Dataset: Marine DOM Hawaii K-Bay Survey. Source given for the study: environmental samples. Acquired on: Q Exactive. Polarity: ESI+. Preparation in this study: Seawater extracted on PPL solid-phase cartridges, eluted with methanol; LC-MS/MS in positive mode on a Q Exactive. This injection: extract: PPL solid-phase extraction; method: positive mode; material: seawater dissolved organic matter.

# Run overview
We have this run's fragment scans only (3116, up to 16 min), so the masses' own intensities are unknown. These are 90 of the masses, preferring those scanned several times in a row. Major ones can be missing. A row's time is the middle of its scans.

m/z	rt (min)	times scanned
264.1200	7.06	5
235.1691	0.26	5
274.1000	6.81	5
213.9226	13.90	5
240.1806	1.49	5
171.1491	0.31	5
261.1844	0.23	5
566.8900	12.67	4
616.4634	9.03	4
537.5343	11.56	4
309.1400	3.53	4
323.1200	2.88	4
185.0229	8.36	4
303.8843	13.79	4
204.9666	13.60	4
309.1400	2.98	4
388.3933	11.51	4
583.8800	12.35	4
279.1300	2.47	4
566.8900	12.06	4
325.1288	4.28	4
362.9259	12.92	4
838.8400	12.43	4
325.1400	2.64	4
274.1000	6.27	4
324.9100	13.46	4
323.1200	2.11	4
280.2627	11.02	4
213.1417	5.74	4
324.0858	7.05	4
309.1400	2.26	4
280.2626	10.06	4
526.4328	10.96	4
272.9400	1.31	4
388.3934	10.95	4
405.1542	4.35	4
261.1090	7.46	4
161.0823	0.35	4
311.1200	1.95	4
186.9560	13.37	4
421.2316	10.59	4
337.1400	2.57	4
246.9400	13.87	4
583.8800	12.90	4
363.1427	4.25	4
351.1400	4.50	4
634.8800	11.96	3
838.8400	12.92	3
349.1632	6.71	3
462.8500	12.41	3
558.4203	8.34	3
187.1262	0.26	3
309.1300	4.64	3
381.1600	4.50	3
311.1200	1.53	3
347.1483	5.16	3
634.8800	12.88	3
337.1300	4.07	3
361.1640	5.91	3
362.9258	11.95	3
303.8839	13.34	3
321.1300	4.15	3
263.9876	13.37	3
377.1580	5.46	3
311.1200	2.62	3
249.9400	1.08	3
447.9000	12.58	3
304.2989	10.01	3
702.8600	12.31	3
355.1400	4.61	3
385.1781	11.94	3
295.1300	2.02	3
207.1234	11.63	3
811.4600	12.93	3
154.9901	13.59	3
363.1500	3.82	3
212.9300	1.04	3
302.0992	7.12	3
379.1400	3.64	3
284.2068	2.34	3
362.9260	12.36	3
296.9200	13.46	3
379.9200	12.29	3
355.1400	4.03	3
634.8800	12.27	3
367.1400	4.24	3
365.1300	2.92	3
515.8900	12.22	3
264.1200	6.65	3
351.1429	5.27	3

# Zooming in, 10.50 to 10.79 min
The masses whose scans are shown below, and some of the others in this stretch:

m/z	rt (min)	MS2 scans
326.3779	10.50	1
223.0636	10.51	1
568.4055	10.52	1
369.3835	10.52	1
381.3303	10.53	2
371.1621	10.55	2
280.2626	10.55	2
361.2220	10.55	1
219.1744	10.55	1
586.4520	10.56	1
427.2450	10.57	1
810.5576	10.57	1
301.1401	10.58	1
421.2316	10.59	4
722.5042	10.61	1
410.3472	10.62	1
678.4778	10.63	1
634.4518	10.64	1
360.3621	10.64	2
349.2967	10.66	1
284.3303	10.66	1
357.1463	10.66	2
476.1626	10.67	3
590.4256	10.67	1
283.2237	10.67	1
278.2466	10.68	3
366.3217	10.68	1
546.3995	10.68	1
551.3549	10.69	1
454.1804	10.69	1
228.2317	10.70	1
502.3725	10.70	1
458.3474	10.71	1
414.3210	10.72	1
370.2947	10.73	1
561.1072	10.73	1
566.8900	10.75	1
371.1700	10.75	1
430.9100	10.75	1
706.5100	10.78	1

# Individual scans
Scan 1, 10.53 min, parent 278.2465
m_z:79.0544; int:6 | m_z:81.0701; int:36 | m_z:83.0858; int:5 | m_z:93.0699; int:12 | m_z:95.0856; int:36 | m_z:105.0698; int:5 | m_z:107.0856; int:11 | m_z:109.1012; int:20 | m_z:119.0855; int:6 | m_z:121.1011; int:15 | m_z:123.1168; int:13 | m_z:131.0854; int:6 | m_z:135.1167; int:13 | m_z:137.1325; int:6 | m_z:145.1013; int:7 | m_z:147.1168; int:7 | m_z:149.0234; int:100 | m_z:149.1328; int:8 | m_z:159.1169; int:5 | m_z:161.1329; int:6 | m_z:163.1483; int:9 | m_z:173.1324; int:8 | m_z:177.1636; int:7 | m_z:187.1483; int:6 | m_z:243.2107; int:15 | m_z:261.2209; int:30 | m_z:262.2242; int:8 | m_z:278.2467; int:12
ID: Ion formula probably C18H32NO+.
Peak formulas, by exact mass:
m/z 79.0544 C6H7+ loss of C12H25NO
m/z 81.0701 C6H9+ loss of C12H23NO
m/z 83.0858 C6H11+ loss of C12H21NO
m/z 93.0699 C7H9+ loss of C11H23NO
m/z 95.0856 C7H11+ loss of C11H21NO
m/z 105.0698 C8H9+ loss of C10H23NO
m/z 107.0856 C8H11+ loss of C10H21NO
m/z 109.1012 C8H13+ loss of C10H19NO
m/z 119.0855 C9H11+ loss of C9H21NO
m/z 121.1011 C9H13+ loss of C9H19NO
m/z 123.1168 C9H15+ loss of C9H17NO
m/z 131.0854 C10H11+
m/z 135.1167 C10H15+ loss of C8H17NO
m/z 137.1325 C10H17+ loss of C8H15NO
m/z 145.1013 C11H13+
m/z 147.1168 C11H15+ loss of C7H17NO
m/z 149.1328 C11H17+ loss of C7H15NO
m/z 161.1329 C12H17+ loss of C6H15NO
m/z 163.1483 C12H19+ loss of C6H13NO
m/z 177.1636 C13H21+ loss of C5H11NO
m/z 243.2107 C18H27+ loss of H2O + NH3
m/z 261.2209 C18H29O+ loss of NH3
m/z 278.2467 precursor

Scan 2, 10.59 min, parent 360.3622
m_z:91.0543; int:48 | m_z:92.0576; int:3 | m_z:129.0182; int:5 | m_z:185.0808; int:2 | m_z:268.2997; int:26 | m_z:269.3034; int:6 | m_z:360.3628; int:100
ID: [M]+ of C25H46N: Cetalkonium, CCCCCCCCCCCCCCCC[N+](C)(C)Cc1ccccc1, or an isomer much like it.
Peak formulas, by exact mass:
m/z 91.0543 C7H7+
m/z 268.2997 C18H38N+ loss of C7H8
m/z 360.3628 precursor

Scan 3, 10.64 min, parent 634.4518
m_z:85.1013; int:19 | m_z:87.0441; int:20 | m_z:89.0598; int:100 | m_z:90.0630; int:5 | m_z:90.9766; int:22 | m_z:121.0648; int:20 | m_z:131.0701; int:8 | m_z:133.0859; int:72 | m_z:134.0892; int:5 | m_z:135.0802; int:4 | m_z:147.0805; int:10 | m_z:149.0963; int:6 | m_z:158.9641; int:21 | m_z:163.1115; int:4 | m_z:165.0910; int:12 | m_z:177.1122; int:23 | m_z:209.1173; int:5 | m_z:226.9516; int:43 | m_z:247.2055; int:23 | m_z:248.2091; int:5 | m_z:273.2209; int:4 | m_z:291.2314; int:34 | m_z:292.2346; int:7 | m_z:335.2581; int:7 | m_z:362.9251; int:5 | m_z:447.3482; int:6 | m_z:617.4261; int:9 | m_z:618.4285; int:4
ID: [M+NH4]+ of C33H60O10; best candidate, uncertain: Nonoxynol-9, CCCCCCCCCc1ccc(OCCOCCOCCOCCOCCOCCOCCOCCOCCO)cc1.
Ranked candidates for C33H60O10 [M+NH4]+:
61% Nonoxynol-9, CCCCCCCCCc1ccc(OCCOCCOCCOCCOCCOCCOCCOCCOCCO)cc1
6% CCC(C)CCC(CC)c1ccc(OCCOCCOCCOCCOCCOCCOCCOCCOCCO)cc1
5% CCC(C)CC(C)(CC)c1ccc(OCCOCCOCCOCCOCCOCCOCCOCCOCCO)cc1
3% CCCCCCCCCc1ccccc1OCCOCCOCCOCCOCCOCCOCCOCCOCCO
25% something else
Peak formulas, by exact mass:
m/z 85.1013 C6H13+
m/z 87.0441 C4H7O2+
m/z 89.0598 C4H9O2+
m/z 121.0648 C8H9O+
m/z 131.0701 C6H11O3+
m/z 133.0859 C6H13O3+
m/z 147.0805 C10H11O+
m/z 149.0963 C10H13O+
m/z 163.1115 C11H15O+
m/z 165.0910 C10H13O2+
m/z 177.1122 C8H17O4+
m/z 209.1173 C12H17O3+
m/z 247.2055 C17H27O+
m/z 273.2209 C19H29O+
m/z 291.2314 C19H31O2+
m/z 335.2581 C21H35O3+
m/z 617.4261 C33H61O10+ loss of NH3

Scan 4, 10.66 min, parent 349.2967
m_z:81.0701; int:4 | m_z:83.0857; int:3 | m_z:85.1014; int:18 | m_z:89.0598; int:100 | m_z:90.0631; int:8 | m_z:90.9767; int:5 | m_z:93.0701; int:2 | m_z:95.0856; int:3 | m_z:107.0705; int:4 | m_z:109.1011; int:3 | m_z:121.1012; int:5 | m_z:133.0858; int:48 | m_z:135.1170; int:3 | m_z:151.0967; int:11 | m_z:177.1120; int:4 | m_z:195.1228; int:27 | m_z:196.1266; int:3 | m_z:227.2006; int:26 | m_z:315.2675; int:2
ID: Likely formula C19H40O5 ([M+H]+, ion C19H41O5+).
Peak formulas, by exact mass:
m/z 81.0701 C6H9+
m/z 85.1014 C6H13+
m/z 121.1012 C9H13+
m/z 151.0967 C6H15O4+ loss of C13H26O
m/z 195.1228 C8H19O5+ loss of C11H22

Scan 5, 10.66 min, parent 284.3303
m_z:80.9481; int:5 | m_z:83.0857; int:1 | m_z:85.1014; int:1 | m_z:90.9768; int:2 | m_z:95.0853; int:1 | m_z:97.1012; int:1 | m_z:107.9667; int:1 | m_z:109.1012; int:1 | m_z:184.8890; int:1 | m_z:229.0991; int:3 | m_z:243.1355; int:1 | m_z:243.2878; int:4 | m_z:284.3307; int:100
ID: Fragments with one fitting formula: 85.1014 C6H13+, 83.0857 C6H11+. Formula: undetermined. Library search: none.

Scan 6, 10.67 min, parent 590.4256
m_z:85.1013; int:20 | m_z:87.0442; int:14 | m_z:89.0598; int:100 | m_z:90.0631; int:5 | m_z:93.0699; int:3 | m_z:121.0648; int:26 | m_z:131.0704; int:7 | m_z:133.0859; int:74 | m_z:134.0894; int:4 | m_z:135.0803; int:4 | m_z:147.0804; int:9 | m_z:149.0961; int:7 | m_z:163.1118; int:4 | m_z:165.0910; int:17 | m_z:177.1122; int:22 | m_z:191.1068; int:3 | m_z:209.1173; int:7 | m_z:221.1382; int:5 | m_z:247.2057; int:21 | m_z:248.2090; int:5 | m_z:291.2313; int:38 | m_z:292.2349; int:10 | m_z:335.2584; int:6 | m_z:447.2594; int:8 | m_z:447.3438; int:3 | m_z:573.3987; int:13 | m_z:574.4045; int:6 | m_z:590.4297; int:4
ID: Tentatively CCCCCCCCCc1ccc(OCCOCCOCCOCCOCCOCCOCCOCCO)cc1 or a related isomer (C31H56O9, [M+NH4]+).
Ranked candidates for C31H56O9 [M+NH4]+:
30% CCCCCCCCCc1ccc(OCCOCCOCCOCCOCCOCCOCCOCCO)cc1
20% CCCCCCC(C)(C)c1ccc(OCCOCCOCCOCCOCCOCCOCCOCCO)cc1
50% something else
Peak formulas, by exact mass:
m/z 85.1013 C6H13+
m/z 87.0442 C4H7O2+
m/z 121.0648 C8H9O+
m/z 131.0704 C6H11O3+
m/z 147.0804 C10H11O+
m/z 149.0961 C10H13O+
m/z 165.0910 C10H13O2+
m/z 209.1173 C12H17O3+
m/z 247.2057 C17H27O+
m/z 291.2313 C19H31O2+
m/z 447.2594 C22H39O9+ loss of C9H21N
m/z 573.3987 C31H57O9+ loss of NH3
m/z 590.4297 precursor

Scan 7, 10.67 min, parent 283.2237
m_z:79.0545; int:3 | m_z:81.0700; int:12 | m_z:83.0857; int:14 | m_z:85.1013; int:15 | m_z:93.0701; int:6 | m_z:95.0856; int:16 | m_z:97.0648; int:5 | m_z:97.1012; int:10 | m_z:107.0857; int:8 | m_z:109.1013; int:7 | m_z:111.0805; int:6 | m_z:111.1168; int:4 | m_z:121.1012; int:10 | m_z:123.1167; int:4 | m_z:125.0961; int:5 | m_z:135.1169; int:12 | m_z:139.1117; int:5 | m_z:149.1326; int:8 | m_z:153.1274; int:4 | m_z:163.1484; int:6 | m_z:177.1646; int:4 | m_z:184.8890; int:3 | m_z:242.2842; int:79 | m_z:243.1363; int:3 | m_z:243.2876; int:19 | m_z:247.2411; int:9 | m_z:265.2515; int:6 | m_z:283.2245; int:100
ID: Composition C15H32NaO3+; not identified further. This ion alone may not settle the call.

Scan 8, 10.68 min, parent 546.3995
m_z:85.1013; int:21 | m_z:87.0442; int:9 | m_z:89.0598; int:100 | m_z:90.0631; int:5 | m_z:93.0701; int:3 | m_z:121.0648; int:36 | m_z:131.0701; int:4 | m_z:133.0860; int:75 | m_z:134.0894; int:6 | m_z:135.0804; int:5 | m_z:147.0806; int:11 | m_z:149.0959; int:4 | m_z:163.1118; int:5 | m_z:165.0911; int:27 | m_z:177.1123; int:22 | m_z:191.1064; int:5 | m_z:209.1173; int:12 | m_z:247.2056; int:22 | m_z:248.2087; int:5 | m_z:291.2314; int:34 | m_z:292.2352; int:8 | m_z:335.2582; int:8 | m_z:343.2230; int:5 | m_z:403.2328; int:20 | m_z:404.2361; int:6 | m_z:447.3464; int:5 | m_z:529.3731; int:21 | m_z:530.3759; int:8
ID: Tentatively CCCCCCCCCc1ccc(OCCOCCOCCOCCOCCOCCOCCO)cc1 or a related isomer (C29H52O8, [M+NH4]+).
Ranked candidates for C29H52O8 [M+NH4]+:
22% CCCCCCCCCc1ccc(OCCOCCOCCOCCOCCOCCOCCO)cc1
18% CCCCCCC(C)(C)c1ccc(OCCOCCOCCOCCOCCOCCOCCO)cc1
60% something else
Peak formulas, by exact mass:
m/z 85.1013 C6H13+
m/z 87.0442 C4H7O2+
m/z 121.0648 C8H9O+
m/z 135.0804 C9H11O+
m/z 147.0806 C10H11O+
m/z 149.0959 C10H13O+
m/z 163.1118 C11H15O+
m/z 165.0911 C10H13O2+
m/z 191.1064 C12H15O2+
m/z 209.1173 C12H17O3+
m/z 247.2056 C17H27O+
m/z 291.2314 C19H31O2+
m/z 403.2328 C20H35O8+ loss of C9H21N
m/z 447.3464 C28H47O4+
m/z 529.3731 C29H53O8+ loss of NH3

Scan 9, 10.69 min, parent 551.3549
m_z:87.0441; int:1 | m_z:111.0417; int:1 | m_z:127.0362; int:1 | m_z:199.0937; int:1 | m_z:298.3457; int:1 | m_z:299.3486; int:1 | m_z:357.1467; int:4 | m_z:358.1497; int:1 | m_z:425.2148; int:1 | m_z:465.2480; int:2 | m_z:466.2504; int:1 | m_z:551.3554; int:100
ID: Comes out with scan 8, and the two masses fit one molecule, C29H52O8, as [M+NH4]+ there and [M+Na]+ here. The ion is then C29H52NaO8+.

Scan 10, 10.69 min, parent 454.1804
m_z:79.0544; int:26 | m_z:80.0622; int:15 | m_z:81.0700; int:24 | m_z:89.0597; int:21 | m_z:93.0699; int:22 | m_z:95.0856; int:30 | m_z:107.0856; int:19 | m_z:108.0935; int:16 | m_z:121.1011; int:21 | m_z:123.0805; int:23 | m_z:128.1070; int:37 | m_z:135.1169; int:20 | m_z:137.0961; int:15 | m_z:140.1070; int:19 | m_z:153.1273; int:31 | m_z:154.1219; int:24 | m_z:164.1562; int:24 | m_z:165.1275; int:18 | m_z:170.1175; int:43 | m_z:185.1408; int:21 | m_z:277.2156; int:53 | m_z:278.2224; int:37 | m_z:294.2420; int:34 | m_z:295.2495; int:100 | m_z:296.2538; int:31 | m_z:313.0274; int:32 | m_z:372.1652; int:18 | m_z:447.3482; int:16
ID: Fragments with one fitting formula: 165.1275 C11H17O+, 140.1070 C8H14NO+, 137.0961 C9H13O+, 135.1169 C10H15+, 128.1070 C7H14NO+, 123.0805 C8H11O+, 121.1011 C9H13+, 107.0856 C8H11+, 95.0856 C7H11+, 93.0699 C7H9+, 89.0597 C4H9O2+, 81.0700 C6H9+, 79.0544 C6H7+. Formula: undetermined. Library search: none.

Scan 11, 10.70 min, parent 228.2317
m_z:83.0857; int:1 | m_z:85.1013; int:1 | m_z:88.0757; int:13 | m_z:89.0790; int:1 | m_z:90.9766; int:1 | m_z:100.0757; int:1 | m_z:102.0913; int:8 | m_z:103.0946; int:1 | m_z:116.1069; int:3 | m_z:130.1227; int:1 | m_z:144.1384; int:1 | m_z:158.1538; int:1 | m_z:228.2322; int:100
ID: Likely Tetradecanamide, CCCCCCCCCCCCCC(N)=O or a close isomer (C14H29NO, [M+H]+).
Peak formulas, by exact mass:
m/z 83.0857 C6H11+ loss of C8H19NO
m/z 85.1013 C6H13+ loss of C8H17NO
m/z 88.0757 C4H10NO+ loss of C10H20
m/z 100.0757 C5H10NO+ loss of C9H20
m/z 102.0913 C5H12NO+ loss of C9H18
m/z 116.1069 C6H14NO+ loss of C8H16
m/z 130.1227 C7H16NO+ loss of C7H14
m/z 228.2322 precursor

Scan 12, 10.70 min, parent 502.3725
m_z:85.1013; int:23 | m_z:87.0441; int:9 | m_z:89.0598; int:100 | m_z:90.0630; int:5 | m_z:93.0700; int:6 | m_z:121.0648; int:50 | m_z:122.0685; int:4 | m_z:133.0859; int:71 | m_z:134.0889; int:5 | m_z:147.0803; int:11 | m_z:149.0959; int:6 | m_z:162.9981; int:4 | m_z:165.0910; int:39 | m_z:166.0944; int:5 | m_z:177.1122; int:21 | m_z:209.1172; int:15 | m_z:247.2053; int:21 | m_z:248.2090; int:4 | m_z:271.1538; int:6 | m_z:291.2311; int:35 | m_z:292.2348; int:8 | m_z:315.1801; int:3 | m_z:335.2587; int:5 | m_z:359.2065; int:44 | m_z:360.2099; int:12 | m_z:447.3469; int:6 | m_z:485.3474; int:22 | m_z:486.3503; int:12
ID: Likely formula C27H48O7 ([M+NH4]+, ion C27H52NO7+).
Ranked candidates for C27H48O7 [M+NH4]+:
21% CCCCCCC(C)(C)c1ccc(OCCOCCOCCOCCOCCOCCO)cc1
14% CCCCCCCCCc1ccc(OCCOCCOCCOCCOCCOCCO)cc1
65% something else
Peak formulas, by exact mass:
m/z 85.1013 C6H13+
m/z 87.0441 C4H7O2+
m/z 93.0700 C7H9+
m/z 121.0648 C8H9O+
m/z 147.0803 C10H11O+
m/z 149.0959 C10H13O+
m/z 165.0910 C10H13O2+
m/z 209.1172 C12H17O3+
m/z 247.2053 C17H27O+
m/z 271.1538 C14H23O5+
m/z 359.2065 C18H31O7+ loss of C9H21N
m/z 485.3474 C27H49O7+ loss of NH3

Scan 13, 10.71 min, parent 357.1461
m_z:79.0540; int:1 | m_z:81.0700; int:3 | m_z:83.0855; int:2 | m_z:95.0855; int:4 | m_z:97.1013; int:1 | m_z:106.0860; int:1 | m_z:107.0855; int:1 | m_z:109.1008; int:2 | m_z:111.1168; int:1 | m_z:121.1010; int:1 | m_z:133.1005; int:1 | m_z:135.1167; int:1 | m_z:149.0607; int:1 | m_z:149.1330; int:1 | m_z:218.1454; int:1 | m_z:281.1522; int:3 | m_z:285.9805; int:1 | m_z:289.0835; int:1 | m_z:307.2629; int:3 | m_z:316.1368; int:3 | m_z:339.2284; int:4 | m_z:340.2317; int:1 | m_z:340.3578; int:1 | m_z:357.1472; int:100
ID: Neutral losses: C5H8 to 289.0835. Fragments with one fitting formula: 149.1330 C11H17+, 135.1167 C10H15+, 133.1005 C10H13+, 121.1010 C9H13+, 111.1168 C8H15+, 109.1008 C8H13+, 107.0855 C8H11+, 106.0860 C4H12NO2+, 97.1013 C7H13+, 95.0855 C7H11+, 83.0855 C6H11+, 81.0700 C6H9+, 79.0540 C6H7+. Formula: undetermined. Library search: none.

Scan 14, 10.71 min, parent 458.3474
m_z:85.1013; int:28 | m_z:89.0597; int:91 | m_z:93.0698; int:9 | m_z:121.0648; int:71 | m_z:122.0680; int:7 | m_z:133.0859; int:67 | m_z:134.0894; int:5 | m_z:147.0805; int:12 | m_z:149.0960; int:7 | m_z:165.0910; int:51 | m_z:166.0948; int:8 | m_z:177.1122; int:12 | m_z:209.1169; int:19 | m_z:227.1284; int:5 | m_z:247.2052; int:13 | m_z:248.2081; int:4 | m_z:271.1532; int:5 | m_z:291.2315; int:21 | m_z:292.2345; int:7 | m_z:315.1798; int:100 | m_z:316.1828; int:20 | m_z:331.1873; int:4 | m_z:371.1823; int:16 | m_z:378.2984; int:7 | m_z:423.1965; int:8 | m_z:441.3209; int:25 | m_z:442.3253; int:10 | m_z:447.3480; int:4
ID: Likely formula C25H44O6 ([M+NH4]+, ion C25H48NO6+).
Ranked candidates for C25H44O6 [M+NH4]+:
28% CCCCCCC(C)(C)c1ccc(OCCOCCOCCOCCOCCO)cc1
14% CCCCCCCCCc1ccc(OCCOCCOCCOCCOCCO)cc1
58% something else
Peak formulas, by exact mass:
m/z 85.1013 C6H13+
m/z 93.0698 C7H9+
m/z 121.0648 C8H9O+
m/z 147.0805 C10H11O+
m/z 149.0960 C10H13O+
m/z 165.0910 C10H13O2+
m/z 209.1169 C12H17O3+
m/z 227.1284 C12H19O4+
m/z 247.2052 C17H27O+
m/z 271.1532 C14H23O5+ loss of C11H25NO
m/z 315.1798 C16H27O6+ loss of C9H21N
m/z 441.3209 C25H45O6+ loss of NH3

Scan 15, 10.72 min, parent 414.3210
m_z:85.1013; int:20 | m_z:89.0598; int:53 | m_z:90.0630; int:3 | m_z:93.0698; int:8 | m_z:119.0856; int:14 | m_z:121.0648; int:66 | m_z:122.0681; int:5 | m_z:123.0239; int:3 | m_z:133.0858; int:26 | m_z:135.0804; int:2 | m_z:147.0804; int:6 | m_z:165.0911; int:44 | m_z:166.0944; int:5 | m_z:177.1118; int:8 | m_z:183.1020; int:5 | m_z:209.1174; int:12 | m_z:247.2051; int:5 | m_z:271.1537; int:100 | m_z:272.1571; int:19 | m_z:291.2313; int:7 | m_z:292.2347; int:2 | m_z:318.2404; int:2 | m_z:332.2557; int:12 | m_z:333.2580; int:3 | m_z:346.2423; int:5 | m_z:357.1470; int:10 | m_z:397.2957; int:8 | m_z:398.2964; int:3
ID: Likely formula C23H40O5 ([M+NH4]+, ion C23H44NO5+).
Peak formulas, by exact mass:
m/z 85.1013 C6H13+
m/z 93.0698 C7H9+
m/z 119.0856 C9H11+
m/z 121.0648 C8H9O+
m/z 147.0804 C10H11O+
m/z 165.0911 C10H13O2+
m/z 183.1020 C10H15O3+
m/z 209.1174 C12H17O3+
m/z 271.1537 C14H23O5+ loss of C9H21N
m/z 397.2957 C23H41O5+ loss of NH3

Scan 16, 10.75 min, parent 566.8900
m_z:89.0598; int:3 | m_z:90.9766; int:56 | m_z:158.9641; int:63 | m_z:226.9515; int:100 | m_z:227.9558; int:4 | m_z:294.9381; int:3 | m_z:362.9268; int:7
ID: Likely salt cluster ion.

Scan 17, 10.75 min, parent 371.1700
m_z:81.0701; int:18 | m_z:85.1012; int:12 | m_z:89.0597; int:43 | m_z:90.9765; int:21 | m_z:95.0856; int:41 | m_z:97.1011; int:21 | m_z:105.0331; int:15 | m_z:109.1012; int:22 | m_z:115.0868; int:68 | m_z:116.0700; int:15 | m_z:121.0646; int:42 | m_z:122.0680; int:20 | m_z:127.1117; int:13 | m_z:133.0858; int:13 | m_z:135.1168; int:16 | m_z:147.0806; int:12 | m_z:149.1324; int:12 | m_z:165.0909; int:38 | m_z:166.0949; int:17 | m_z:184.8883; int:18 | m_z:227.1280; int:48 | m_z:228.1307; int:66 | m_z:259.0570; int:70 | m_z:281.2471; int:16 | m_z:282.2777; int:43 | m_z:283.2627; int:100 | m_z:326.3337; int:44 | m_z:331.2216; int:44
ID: Fragments with one fitting formula: 149.1324 C11H17+, 135.1168 C10H15+, 116.0700 C5H10NO2+, 115.0868 C5H11N2O+, 109.1012 C8H13+, 97.1011 C7H13+, 95.0856 C7H11+, 89.0597 C4H9O2+, 85.1012 C6H13+, 81.0701 C6H9+. Formula: undetermined. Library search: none.

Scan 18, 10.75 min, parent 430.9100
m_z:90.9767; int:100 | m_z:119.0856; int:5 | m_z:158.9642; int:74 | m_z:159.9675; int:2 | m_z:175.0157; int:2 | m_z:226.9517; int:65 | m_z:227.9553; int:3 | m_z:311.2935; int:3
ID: Likely salt cluster ion.

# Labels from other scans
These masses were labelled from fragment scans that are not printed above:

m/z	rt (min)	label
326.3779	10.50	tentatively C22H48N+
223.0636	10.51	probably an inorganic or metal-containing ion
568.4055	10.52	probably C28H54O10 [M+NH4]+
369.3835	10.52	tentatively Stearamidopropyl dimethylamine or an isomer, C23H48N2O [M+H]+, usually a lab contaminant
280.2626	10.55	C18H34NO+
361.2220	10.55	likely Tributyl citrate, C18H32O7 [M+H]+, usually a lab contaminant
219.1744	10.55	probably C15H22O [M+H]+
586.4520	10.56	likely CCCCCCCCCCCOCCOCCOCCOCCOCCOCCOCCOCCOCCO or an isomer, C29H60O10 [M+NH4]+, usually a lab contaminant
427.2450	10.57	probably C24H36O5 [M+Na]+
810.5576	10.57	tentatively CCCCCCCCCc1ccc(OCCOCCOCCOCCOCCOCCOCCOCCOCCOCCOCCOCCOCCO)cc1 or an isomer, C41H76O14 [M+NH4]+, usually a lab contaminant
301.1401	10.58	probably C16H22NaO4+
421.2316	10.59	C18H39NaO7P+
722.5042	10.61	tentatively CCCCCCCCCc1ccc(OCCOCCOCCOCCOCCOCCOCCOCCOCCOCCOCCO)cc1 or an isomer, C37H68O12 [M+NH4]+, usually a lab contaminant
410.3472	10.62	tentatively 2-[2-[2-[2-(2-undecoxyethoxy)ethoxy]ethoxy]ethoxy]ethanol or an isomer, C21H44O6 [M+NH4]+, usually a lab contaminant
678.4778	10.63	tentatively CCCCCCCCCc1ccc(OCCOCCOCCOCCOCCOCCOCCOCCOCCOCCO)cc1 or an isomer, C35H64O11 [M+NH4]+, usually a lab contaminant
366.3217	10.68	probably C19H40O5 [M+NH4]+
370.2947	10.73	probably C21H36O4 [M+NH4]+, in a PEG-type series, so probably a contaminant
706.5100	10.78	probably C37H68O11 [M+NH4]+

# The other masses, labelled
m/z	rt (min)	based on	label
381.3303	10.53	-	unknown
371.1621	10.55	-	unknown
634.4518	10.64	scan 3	tentatively Nonoxynol-9, C33H60O10 [M+NH4]+, usually a lab contaminant
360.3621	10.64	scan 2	Cetalkonium or an isomer, C25H46N [M]+, usually a lab contaminant
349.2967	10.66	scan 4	probably C19H40O5 [M+H]+
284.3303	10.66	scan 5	unknown
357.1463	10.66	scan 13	unknown
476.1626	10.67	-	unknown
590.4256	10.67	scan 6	tentatively CCCCCCCCCc1ccc(OCCOCCOCCOCCOCCOCCOCCOCCO)cc1 or an isomer, C31H56O9 [M+NH4]+, usually a lab contaminant
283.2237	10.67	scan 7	probably C15H32NaO3+
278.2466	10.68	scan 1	tentatively C18H32NO+
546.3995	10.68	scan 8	tentatively CCCCCCCCCc1ccc(OCCOCCOCCOCCOCCOCCOCCO)cc1 or an isomer, C29H52O8 [M+NH4]+, usually a lab contaminant
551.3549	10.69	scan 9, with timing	probably [M+Na]+ of the molecule that gives 546.3995 (tentatively CCCCCCCCCc1ccc(OCCOCCOCCOCCOCCOCCOCCO)cc1 or an isomer), usually a lab contaminant
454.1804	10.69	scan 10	unknown
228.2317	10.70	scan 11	likely Tetradecanamide or an isomer, C14H29NO [M+H]+, usually a lab contaminant
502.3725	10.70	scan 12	probably C27H48O7 [M+NH4]+, in a PEG-type series, so probably a contaminant
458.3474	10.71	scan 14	probably C25H44O6 [M+NH4]+, in a PEG-type series, so probably a contaminant
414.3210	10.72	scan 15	probably C23H40O5 [M+NH4]+, in a PEG-type series, so probably a contaminant
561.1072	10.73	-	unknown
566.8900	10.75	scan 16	probably a salt cluster ion
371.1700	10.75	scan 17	unknown
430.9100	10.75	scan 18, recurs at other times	probably a salt cluster ion (perhaps background, or a peak's tail)

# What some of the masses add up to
- At 10.68 min, 2 masses probably come from one molecule, tentatively CCCCCCCCCc1ccc(OCCOCCOCCOCCOCCOCCOCCO)cc1 or an isomer (C29H52O8), usually a lab contaminant: 546.3995 [M+NH4]+ and 551.3549 [M+Na]+.